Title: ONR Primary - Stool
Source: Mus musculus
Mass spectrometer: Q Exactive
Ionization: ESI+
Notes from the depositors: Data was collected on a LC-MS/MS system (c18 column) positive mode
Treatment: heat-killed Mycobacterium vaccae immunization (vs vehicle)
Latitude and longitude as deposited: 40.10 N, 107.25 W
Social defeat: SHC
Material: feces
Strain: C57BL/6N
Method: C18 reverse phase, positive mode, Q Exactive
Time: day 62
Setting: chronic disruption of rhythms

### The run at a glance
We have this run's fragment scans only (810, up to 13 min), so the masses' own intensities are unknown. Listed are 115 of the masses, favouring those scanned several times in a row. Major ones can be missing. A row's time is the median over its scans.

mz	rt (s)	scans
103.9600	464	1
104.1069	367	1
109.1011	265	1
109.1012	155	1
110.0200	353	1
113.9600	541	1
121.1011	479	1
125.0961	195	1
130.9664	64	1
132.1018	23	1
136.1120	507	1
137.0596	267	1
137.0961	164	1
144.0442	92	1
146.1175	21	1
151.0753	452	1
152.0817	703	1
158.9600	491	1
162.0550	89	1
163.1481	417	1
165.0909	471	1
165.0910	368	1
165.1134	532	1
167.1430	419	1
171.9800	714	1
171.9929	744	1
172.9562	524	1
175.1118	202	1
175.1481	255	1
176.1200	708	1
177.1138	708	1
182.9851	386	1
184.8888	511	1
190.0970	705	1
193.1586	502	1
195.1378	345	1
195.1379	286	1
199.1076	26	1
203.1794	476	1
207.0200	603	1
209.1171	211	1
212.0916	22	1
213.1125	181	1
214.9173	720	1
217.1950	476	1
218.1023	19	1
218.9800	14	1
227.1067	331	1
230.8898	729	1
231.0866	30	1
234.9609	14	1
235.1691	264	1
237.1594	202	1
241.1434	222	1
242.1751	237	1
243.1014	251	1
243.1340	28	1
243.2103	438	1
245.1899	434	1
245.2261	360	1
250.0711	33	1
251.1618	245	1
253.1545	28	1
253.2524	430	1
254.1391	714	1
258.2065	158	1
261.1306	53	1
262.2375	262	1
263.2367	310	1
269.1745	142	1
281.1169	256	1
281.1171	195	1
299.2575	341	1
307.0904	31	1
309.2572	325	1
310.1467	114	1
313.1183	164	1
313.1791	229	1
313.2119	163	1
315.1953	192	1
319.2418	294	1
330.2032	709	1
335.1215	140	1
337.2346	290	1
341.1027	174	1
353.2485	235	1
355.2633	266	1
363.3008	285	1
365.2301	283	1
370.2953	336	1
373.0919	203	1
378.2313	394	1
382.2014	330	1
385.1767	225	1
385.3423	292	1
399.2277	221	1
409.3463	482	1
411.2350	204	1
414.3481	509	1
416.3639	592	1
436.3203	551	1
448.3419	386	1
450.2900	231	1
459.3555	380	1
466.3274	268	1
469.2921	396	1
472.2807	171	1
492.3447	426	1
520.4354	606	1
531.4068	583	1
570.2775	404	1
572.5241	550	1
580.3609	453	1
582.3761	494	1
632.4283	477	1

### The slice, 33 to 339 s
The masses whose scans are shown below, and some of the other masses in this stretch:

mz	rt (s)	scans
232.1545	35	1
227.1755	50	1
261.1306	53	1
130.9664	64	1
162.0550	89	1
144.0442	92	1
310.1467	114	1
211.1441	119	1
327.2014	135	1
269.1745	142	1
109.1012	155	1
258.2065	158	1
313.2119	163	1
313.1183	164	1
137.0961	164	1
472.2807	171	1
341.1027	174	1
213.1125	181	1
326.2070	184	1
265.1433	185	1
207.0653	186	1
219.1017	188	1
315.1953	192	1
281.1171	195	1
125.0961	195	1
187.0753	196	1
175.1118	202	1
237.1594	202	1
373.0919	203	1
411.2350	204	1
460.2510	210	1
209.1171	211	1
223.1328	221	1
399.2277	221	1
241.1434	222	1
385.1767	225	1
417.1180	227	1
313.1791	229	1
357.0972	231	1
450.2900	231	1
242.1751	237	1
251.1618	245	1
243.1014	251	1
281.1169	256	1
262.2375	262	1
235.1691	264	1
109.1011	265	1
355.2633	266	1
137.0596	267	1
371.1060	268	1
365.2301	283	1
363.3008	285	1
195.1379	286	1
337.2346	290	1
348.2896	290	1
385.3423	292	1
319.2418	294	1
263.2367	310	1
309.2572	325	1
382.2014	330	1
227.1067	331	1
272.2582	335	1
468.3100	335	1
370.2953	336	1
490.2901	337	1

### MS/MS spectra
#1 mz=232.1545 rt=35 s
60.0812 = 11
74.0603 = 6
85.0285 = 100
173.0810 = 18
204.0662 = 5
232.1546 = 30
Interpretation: Fragments are those of a acylcarnitine. Mass fits CAR 4:0, C11H21NO4, as [M+H]+. The spectrum gives chain length, not branching or attachment site.
Peak formulas, by exact mass:
m/z 232.1546 C11H22NO4+ precursor
m/z 173.0810 C8H13O4+ (C3H9N lost)
m/z 85.0285 C4H5O2+ (C7H17NO2 lost)
m/z 74.0603 C3H8NO+ (C8H14O3 lost)
m/z 60.0812 C3H10N+ (C8H12O4 lost)

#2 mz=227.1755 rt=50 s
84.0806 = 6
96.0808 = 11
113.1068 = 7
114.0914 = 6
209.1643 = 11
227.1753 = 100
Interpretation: Ion formula C12H23N2O2+; adduct and structure open.
Peak formulas, by exact mass:
m/z 227.1753 C12H23N2O2+ precursor
m/z 209.1643 C12H21N2O+ (H2O lost)
m/z 114.0914 C6H12NO+ (C6H11NO lost)
m/z 113.1068 C6H13N2+ (C6H10O2 lost)
m/z 96.0808 C6H10N+ (C6H13NO2 lost)
m/z 84.0806 C5H10N+ (C7H13NO2 lost)

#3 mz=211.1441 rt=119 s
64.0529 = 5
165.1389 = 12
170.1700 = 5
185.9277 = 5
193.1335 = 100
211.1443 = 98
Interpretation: Likely formula C11H18N2O2 ([M+H]+, ion C11H19N2O2+).
Peak formulas, by exact mass:
m/z 211.1443 C11H19N2O2+ precursor
m/z 193.1335 C11H17N2O+ (H2O lost)
m/z 165.1389 C10H17N2+ (CH2O2 lost)

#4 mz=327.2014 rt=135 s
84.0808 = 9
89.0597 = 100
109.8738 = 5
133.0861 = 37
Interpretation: Best structure, with high confidence: heptaethylene glycol, OCCOCCOCCOCCOCCOCCOCCO (C14H30O8, [M+H]+). Class: Organooxygen compounds.
Chance of each structure for C14H30O8 [M+H]+:
96% heptaethylene glycol, OCCOCCOCCOCCOCCOCCOCCO
4% none of these
Peak formulas, by exact mass:
m/z 133.0861 C6H13O3+ (*CCOCCOCCO)
m/z 89.0597 C4H9O2+ (*CCOCCO)

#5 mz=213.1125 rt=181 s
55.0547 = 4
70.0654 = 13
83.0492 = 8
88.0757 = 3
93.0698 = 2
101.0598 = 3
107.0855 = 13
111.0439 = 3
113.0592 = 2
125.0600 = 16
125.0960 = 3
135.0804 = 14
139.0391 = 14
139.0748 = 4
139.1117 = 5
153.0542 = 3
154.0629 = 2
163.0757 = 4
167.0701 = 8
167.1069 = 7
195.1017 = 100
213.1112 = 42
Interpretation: C11H17O4+ fits the precursor's mass; [M+H]+ of C11H16O4. Structure not assigned.
Peak formulas, by exact mass:
m/z 213.1112 C11H17O4+ precursor
m/z 195.1017 C11H15O3+ (H2O lost)
m/z 167.1069 C10H15O2+ (CH2O2 lost)
m/z 167.0701 C9H11O3+ (C2H6O lost)
m/z 163.0757 C10H11O2+
m/z 139.1117 C9H15O+ (C2H2O3 lost)
m/z 139.0748 C8H11O2+ (C3H6O2 lost)
m/z 139.0391 C7H7O3+ (C4H10O lost)
m/z 135.0804 C9H11O+ (C2H6O3 lost)
m/z 125.0600 C7H9O2+ (C4H8O2 lost)
m/z 107.0855 C8H11+ (C3H6O4 lost)
m/z 83.0492 C5H7O+ (C6H10O3 lost)
m/z 55.0547 C4H7+ (C7H10O4 lost)

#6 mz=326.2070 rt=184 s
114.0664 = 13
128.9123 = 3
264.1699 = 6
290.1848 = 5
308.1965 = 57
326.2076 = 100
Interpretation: Likely formula C16H27N3O4 ([M+H]+, ion C16H28N3O4+).
Peak formulas, by exact mass:
m/z 326.2076 C16H28N3O4+ precursor
m/z 308.1965 C16H26N3O3+ (H2O lost)
m/z 264.1699 C14H22N3O2+ (C2H6O2 lost)
m/z 114.0664 C4H8N3O+

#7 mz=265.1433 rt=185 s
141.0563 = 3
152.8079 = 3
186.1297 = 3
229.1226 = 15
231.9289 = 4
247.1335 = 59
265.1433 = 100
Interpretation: Likely formula C15H20O4 ([M+H]+, ion C15H21O4+).
Peak formulas, by exact mass:
m/z 265.1433 C15H21O4+ precursor
m/z 247.1335 C15H19O3+ (H2O lost)
m/z 229.1226 C15H17O2+ (2 H2O lost)

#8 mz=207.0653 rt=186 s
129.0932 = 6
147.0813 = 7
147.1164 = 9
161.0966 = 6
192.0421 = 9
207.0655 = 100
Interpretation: Ion formula probably C11H11O4+.

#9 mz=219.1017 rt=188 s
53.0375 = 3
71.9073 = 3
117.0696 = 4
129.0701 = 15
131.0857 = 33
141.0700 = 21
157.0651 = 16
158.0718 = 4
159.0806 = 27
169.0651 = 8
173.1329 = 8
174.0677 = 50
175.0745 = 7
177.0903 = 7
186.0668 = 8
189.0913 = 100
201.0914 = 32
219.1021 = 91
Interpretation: Ion formula C13H15O3+; adduct and structure open.
Peak formulas, by exact mass:
m/z 219.1021 C13H15O3+ precursor
m/z 201.0914 C13H13O2+ (H2O lost)
m/z 189.0913 C12H13O2+ (CH2O lost)
m/z 177.0903 C11H13O2+ (C2H2O lost)
m/z 174.0677 C11H10O2+•
m/z 169.0651 C12H9O+
m/z 159.0806 C11H11O+ (C2H4O2 lost)
m/z 157.0651 C11H9O+ (C2H6O2 lost)
m/z 141.0700 C11H9+ (C2H6O3 lost)
m/z 131.0857 C10H11+ (C3H4O3 lost)
m/z 129.0701 C10H9+ (C3H6O3 lost)

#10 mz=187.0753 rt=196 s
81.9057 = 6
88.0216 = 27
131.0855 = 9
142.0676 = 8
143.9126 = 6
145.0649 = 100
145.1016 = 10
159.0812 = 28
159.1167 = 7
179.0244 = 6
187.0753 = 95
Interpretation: Ion formula C12H11O2+; adduct and structure open.
Peak formulas, by exact mass:
m/z 187.0753 C12H11O2+ precursor
m/z 159.0812 C11H11O+ (CO lost)
m/z 145.0649 C10H9O+ (C2H2O lost)
m/z 131.0855 C10H11+ (C2O2 lost)

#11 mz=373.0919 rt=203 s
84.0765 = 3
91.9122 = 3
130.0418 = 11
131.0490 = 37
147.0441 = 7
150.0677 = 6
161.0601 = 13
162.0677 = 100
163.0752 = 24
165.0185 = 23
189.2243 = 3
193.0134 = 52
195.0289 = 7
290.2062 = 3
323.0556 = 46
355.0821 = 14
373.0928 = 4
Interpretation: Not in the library, but it fragments like Cleomiscosin A (COc1cc(C2Oc3c(OC)cc4ccc(=O)oc4c3OC2CO)ccc1O) offset by -14.0157 = -CH2. Formula C19H16O8, [M+H]+. The scaffold is a hypothesis.
Peak formulas, by exact mass:
m/z 373.0928 C19H17O8+ precursor
m/z 355.0821 C19H15O7+ (H2O lost)
m/z 323.0556 C18H11O6+
m/z 195.0289 C9H7O5+ (C10H10O3 lost)
m/z 193.0134 C9H5O5+ (C10H12O3 lost)
m/z 165.0185 C8H5O4+
m/z 163.0752 C10H11O2+
m/z 162.0677 C10H10O2+•
m/z 161.0601 C10H9O2+
m/z 147.0441 C9H7O2+
m/z 131.0490 C9H7O+
m/z 130.0418 C9H6O+•

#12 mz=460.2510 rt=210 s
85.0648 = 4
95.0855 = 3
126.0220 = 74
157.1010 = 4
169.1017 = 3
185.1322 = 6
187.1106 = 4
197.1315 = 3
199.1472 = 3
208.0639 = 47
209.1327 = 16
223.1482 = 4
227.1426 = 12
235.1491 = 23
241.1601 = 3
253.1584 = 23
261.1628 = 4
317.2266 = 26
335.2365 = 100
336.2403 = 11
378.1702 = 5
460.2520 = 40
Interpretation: Ion formula probably C26H38NO4S+.
Peak formulas, by exact mass:
m/z 460.2520 C26H38NO4S+ precursor
m/z 335.2365 C24H31O+ (C2H7NO3S lost)
m/z 317.2266 C24H29+
m/z 253.1584 C18H21O+
m/z 235.1491 C18H19+
m/z 227.1426 C16H19O+
m/z 209.1327 C16H17+
m/z 208.0639 C7H14NO4S+
m/z 185.1322 C14H17+
m/z 157.1010 C12H13+
m/z 126.0220 C2H8NO3S+

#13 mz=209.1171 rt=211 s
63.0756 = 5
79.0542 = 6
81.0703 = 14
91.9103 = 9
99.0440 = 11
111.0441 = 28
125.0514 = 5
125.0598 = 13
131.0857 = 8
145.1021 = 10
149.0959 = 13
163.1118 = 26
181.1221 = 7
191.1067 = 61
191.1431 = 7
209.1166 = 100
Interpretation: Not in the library, but it fragments like Terrein (CC=CC1=CC(=O)C(O)C1O) offset by +54.0470 = +C4H6. Formula C12H16O3, [M+H]+. Treat the relationship as a lead only.
Peak formulas, by exact mass:
m/z 209.1166 C12H17O3+ precursor
m/z 191.1067 C12H15O2+ (H2O lost)
m/z 181.1221 C11H17O2+ (CO lost)
m/z 163.1118 C11H15O+ (CH2O2 lost)
m/z 149.0959 C10H13O+ (C2H4O2 lost)
m/z 145.1021 C11H13+ (CH2O2 + H2O lost)
m/z 111.0441 C6H7O2+ (C6H10O lost)
m/z 81.0703 C6H9+ (C6H8O3 lost)
m/z 79.0542 C6H7+ (C6H10O3 lost)

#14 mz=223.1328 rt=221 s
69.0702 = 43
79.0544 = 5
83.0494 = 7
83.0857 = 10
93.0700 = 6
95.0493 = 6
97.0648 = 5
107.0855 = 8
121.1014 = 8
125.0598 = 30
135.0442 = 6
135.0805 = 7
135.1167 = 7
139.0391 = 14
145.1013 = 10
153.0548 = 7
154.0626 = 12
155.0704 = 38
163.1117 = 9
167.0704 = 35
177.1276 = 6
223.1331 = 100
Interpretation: Ion formula C13H19O3+; adduct and structure open.
Peak formulas, by exact mass:
m/z 223.1331 C13H19O3+ precursor
m/z 177.1276 C12H17O+ (CH2O2 lost)
m/z 167.0704 C9H11O3+ (C4H8 lost)
m/z 163.1117 C11H15O+ (C2H4O2 lost)
m/z 155.0704 C8H11O3+ (C5H8 lost)
m/z 154.0626 C8H10O3+•
m/z 153.0548 C8H9O3+ (C5H10 lost)
m/z 145.1013 C11H13+ (C2H6O3 lost)
m/z 139.0391 C7H7O3+ (C6H12 lost)
m/z 135.1167 C10H15+ (C3H4O3 lost)
m/z 135.0805 C9H11O+ (C4H8O2 lost)
m/z 135.0442 C8H7O2+ (C5H12O lost)
m/z 125.0598 C7H9O2+ (C6H10O lost)
m/z 121.1014 C9H13+ (C4H6O3 lost)
m/z 107.0855 C8H11+ (C5H8O3 lost)
m/z 97.0648 C6H9O+ (C7H10O2 lost)
m/z 95.0493 C6H7O+ (C7H12O2 lost)
m/z 93.0700 C7H9+ (C6H10O3 lost)
m/z 83.0857 C6H11+ (C7H8O3 lost)
m/z 83.0494 C5H7O+ (C8H12O2 lost)
m/z 79.0544 C6H7+ (C7H12O3 lost)
m/z 69.0702 C5H9+ (C8H10O3 lost)

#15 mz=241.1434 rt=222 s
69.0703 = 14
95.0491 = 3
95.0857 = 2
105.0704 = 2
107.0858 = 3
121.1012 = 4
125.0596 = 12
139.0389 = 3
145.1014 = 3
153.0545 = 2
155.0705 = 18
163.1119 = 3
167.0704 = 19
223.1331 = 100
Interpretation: Likely formula C13H20O4 ([M+H]+, ion C13H21O4+). Class: Pyrans.
Chance of each structure for C13H20O4 [M+H]+:
7% COc1cc(CCCC(C)(C)O)oc(=O)c1C (in silico)
5% COc1cc(CCC(C)C(C)O)oc(=O)c1C (in silico)
88% none of these
Peak formulas, by exact mass:
m/z 223.1331 C13H19O3+ (H2O lost)
m/z 167.0704 C9H11O3+ (C4H10O lost)
m/z 155.0705 C8H11O3+ (C5H10O lost)
m/z 125.0596 C7H9O2+ (C6H12O2 lost)
m/z 69.0703 C5H9+ (C8H12O4 lost)

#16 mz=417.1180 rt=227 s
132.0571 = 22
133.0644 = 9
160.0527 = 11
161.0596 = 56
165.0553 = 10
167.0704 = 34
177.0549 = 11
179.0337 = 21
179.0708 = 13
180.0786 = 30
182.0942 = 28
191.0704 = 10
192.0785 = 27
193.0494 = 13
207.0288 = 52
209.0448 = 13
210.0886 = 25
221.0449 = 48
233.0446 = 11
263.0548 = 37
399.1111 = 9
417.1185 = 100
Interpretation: Likely formula C21H20O9 ([M+H]+, ion C21H21O9+).
Chance of each structure for C21H20O9 [M+H]+:
14% Cleomiscosin C, COc1cc(C2Oc3c(OC)cc4ccc(=O)oc4c3OC2CO)cc(OC)c1O
7% Clemiscosin D, COc1cc(C2Oc3c(c(OC)cc4ccc(=O)oc34)OC2CO)cc(OC)c1O
4% Aleuritin, COc1cc(C2Oc3c(OC)cc4oc(=O)ccc4c3OC2CO)cc(OC)c1O
75% none of these
Peak formulas, by exact mass:
m/z 417.1185 C21H21O9+ precursor
m/z 263.0548 C13H11O6+ (C8H10O3 lost)
m/z 233.0446 C12H9O5+ (C9H12O4 lost)
m/z 221.0449 C11H9O5+ (C10H12O4 lost)
m/z 210.0886 C11H14O4+•
m/z 209.0448 C10H9O5+
m/z 207.0288 C10H7O5+
m/z 193.0494 C10H9O4+
m/z 192.0785 C11H12O3+•
m/z 191.0704 C11H11O3+
m/z 182.0942 C10H14O3+•
m/z 180.0786 C10H12O3+•
m/z 179.0708 C10H11O3+
m/z 179.0337 C9H7O4+
m/z 177.0549 C10H9O3+
m/z 167.0704 C9H11O3+
m/z 165.0553 C9H9O3+
m/z 161.0596 C10H9O2+
m/z 160.0527 C10H8O2+•
m/z 133.0644 C9H9O+
m/z 132.0571 C9H8O+•

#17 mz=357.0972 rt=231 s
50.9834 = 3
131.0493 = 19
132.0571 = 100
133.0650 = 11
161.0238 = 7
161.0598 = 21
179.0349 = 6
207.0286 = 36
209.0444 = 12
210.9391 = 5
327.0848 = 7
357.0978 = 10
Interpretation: Likely formula C19H16O7 ([M+H]+, ion C19H17O7+). Class: Coumarinolignans.
Peak formulas, by exact mass:
m/z 357.0978 C19H17O7+ precursor
m/z 209.0444 C10H9O5+ (C9H8O2 lost)
m/z 207.0286 C10H7O5+ (C9H10O2 lost)
m/z 179.0349 C9H7O4+ (C10H10O3 lost)
m/z 161.0598 C10H9O2+ (C9H8O5 lost)
m/z 161.0238 C9H5O3+ (C10H12O4 lost)
m/z 133.0650 C9H9O+
m/z 132.0571 C9H8O+•
m/z 131.0493 C9H7O+

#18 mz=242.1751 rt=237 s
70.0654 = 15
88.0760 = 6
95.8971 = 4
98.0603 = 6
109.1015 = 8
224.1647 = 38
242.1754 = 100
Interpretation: Ion formula C13H24NO3+; adduct and structure open.
Peak formulas, by exact mass:
m/z 242.1754 C13H24NO3+ precursor
m/z 224.1647 C13H22NO2+ (H2O lost)
m/z 109.1015 C8H13+ (C5H11NO3 lost)
m/z 98.0603 C5H8NO+ (C8H16O2 lost)
m/z 88.0760 C4H10NO+ (C9H14O2 lost)
m/z 70.0654 C4H8N+ (C9H16O3 lost)

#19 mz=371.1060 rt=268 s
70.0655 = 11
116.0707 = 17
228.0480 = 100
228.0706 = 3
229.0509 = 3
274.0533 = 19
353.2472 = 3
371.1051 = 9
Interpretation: Ion formula C19H19N2O4S+; adduct and structure open. Class: Carboxylic acids and derivatives.
Peak formulas, by exact mass:
m/z 371.1051 C19H19N2O4S+ precursor
m/z 274.0533 C14H12NO3S+ (C5H7NO lost)
m/z 228.0480 C13H10NOS+ (C6H9NO3 lost)
m/z 116.0707 C5H10NO2+
m/z 70.0655 C4H8N+

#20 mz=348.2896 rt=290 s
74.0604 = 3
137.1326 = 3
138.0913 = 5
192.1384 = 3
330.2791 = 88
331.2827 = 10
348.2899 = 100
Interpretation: Ion formula C22H38NO2+; adduct and structure open.
Peak formulas, by exact mass:
m/z 348.2899 C22H38NO2+ precursor
m/z 330.2791 C22H36NO+ (H2O lost)
m/z 138.0913 C8H12NO+

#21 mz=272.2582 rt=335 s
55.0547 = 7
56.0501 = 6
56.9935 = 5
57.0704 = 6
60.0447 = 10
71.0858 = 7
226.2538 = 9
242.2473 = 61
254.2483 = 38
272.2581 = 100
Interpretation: Likely formula C16H33NO2 ([M+H]+, ion C16H34NO2+).
Chance of each structure for C16H33NO2 [M+H]+:
10% 3-dehydrohexadecasphinganine, CCCCCCCCCCCCCC(=O)C(N)CO
90% none of these
Peak formulas, by exact mass:
m/z 272.2581 C16H34NO2+ precursor
m/z 254.2483 C16H32NO+ (H2O lost)
m/z 242.2473 C15H32NO+ (CH2O lost)
m/z 226.2538 C15H32N+ (CH2O2 lost)
m/z 71.0858 C5H11+
m/z 60.0447 C2H6NO+
m/z 57.0704 C4H9+
m/z 56.0501 C3H6N+
m/z 55.0547 C4H7+

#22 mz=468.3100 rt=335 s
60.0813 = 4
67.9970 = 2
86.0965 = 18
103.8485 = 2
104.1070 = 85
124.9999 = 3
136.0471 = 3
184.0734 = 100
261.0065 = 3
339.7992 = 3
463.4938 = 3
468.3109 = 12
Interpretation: LPC 14:0, C22H46NO7P, [M+H]+; lysophosphatidylcholine by its class-specific fragments.
Peak formulas, by exact mass:
m/z 468.3109 C22H47NO7P+ precursor
m/z 184.0734 C5H15NO4P+
m/z 104.1070 C5H14NO+
m/z 86.0965 C5H12N+

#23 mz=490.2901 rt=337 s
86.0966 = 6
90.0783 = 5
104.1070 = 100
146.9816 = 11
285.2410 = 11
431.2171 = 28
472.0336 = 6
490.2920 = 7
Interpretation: Comes out with scan 22, and together they fit one molecule, C22H46NO7P, as [M+H]+ there and [M+Na]+ here. C22H46NO7P, seen as [M+Na]+: LPC 14:0. Compound class: lysophosphatidylcholine.
Peak formulas, by exact mass:
m/z 490.2920 C22H46NNaO7P+ precursor
m/z 431.2171 C19H37NaO7P+ (C3H9N lost)
m/z 146.9816 C2H5NaO4P+
m/z 104.1070 C5H14NO+
m/z 86.0966 C5H12N+

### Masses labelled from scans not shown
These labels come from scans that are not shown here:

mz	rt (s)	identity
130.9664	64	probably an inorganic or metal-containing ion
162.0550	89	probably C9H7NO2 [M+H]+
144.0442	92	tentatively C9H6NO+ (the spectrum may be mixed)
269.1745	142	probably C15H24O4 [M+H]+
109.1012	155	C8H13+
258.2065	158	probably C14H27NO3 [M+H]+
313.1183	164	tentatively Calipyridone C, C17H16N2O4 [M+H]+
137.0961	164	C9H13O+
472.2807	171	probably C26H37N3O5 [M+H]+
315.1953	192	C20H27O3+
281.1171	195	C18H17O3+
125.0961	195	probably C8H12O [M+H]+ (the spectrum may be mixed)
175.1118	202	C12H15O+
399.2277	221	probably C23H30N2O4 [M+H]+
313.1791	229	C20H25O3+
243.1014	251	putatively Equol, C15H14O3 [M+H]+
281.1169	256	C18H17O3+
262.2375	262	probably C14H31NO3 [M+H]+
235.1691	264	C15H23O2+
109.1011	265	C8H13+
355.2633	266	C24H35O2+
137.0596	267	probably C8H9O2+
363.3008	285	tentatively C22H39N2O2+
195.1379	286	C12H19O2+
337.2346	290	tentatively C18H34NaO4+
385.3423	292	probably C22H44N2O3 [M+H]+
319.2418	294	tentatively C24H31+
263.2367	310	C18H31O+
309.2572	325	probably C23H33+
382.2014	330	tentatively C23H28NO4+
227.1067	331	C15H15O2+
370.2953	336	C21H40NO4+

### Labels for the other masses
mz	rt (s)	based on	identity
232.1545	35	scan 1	CAR 4:0, C11H21NO4 [M+H]+
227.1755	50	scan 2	C12H23N2O2+
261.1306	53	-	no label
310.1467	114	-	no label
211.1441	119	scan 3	probably C11H18N2O2 [M+H]+
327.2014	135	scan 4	heptaethylene glycol, C14H30O8 [M+H]+, usually a lab contaminant
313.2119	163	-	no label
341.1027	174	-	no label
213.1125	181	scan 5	probably C11H16O4 [M+H]+
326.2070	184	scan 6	probably C16H27N3O4 [M+H]+
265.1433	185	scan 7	probably C15H20O4 [M+H]+
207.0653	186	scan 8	tentatively C11H11O4+
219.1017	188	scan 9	C13H15O3+
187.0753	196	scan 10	C12H11O2+
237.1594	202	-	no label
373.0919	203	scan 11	probably C19H16O8 [M+H]+
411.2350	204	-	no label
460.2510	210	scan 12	tentatively C26H38NO4S+
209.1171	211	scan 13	probably C12H16O3 [M+H]+
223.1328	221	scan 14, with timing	probably [M+H-H2O]+ of the molecule that gives 241.1434 (C13H20O4)
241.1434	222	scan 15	probably C13H20O4 [M+H]+
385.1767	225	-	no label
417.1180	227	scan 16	probably C21H20O9 [M+H]+
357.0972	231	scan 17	probably C19H16O7 [M+H]+
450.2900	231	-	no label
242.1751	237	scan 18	C13H24NO3+
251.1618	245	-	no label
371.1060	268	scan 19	C19H19N2O4S+
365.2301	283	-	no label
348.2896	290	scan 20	C22H38NO2+
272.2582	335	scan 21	probably C16H33NO2 [M+H]+
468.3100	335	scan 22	LPC 14:0, C22H46NO7P [M+H]+
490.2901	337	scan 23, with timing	probably [M+Na]+ of the molecule that gives 468.3100 (LPC 14:0)

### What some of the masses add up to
- At 222 s, 2 masses probably come from one molecule, C13H20O4: 241.1434 [M+H]+ and 223.1328 [M+H-H2O]+.
- At 335 s, 2 masses probably come from one molecule, LPC 14:0 (C22H46NO7P): 468.3100 [M+H]+ and 490.2901 [M+Na]+.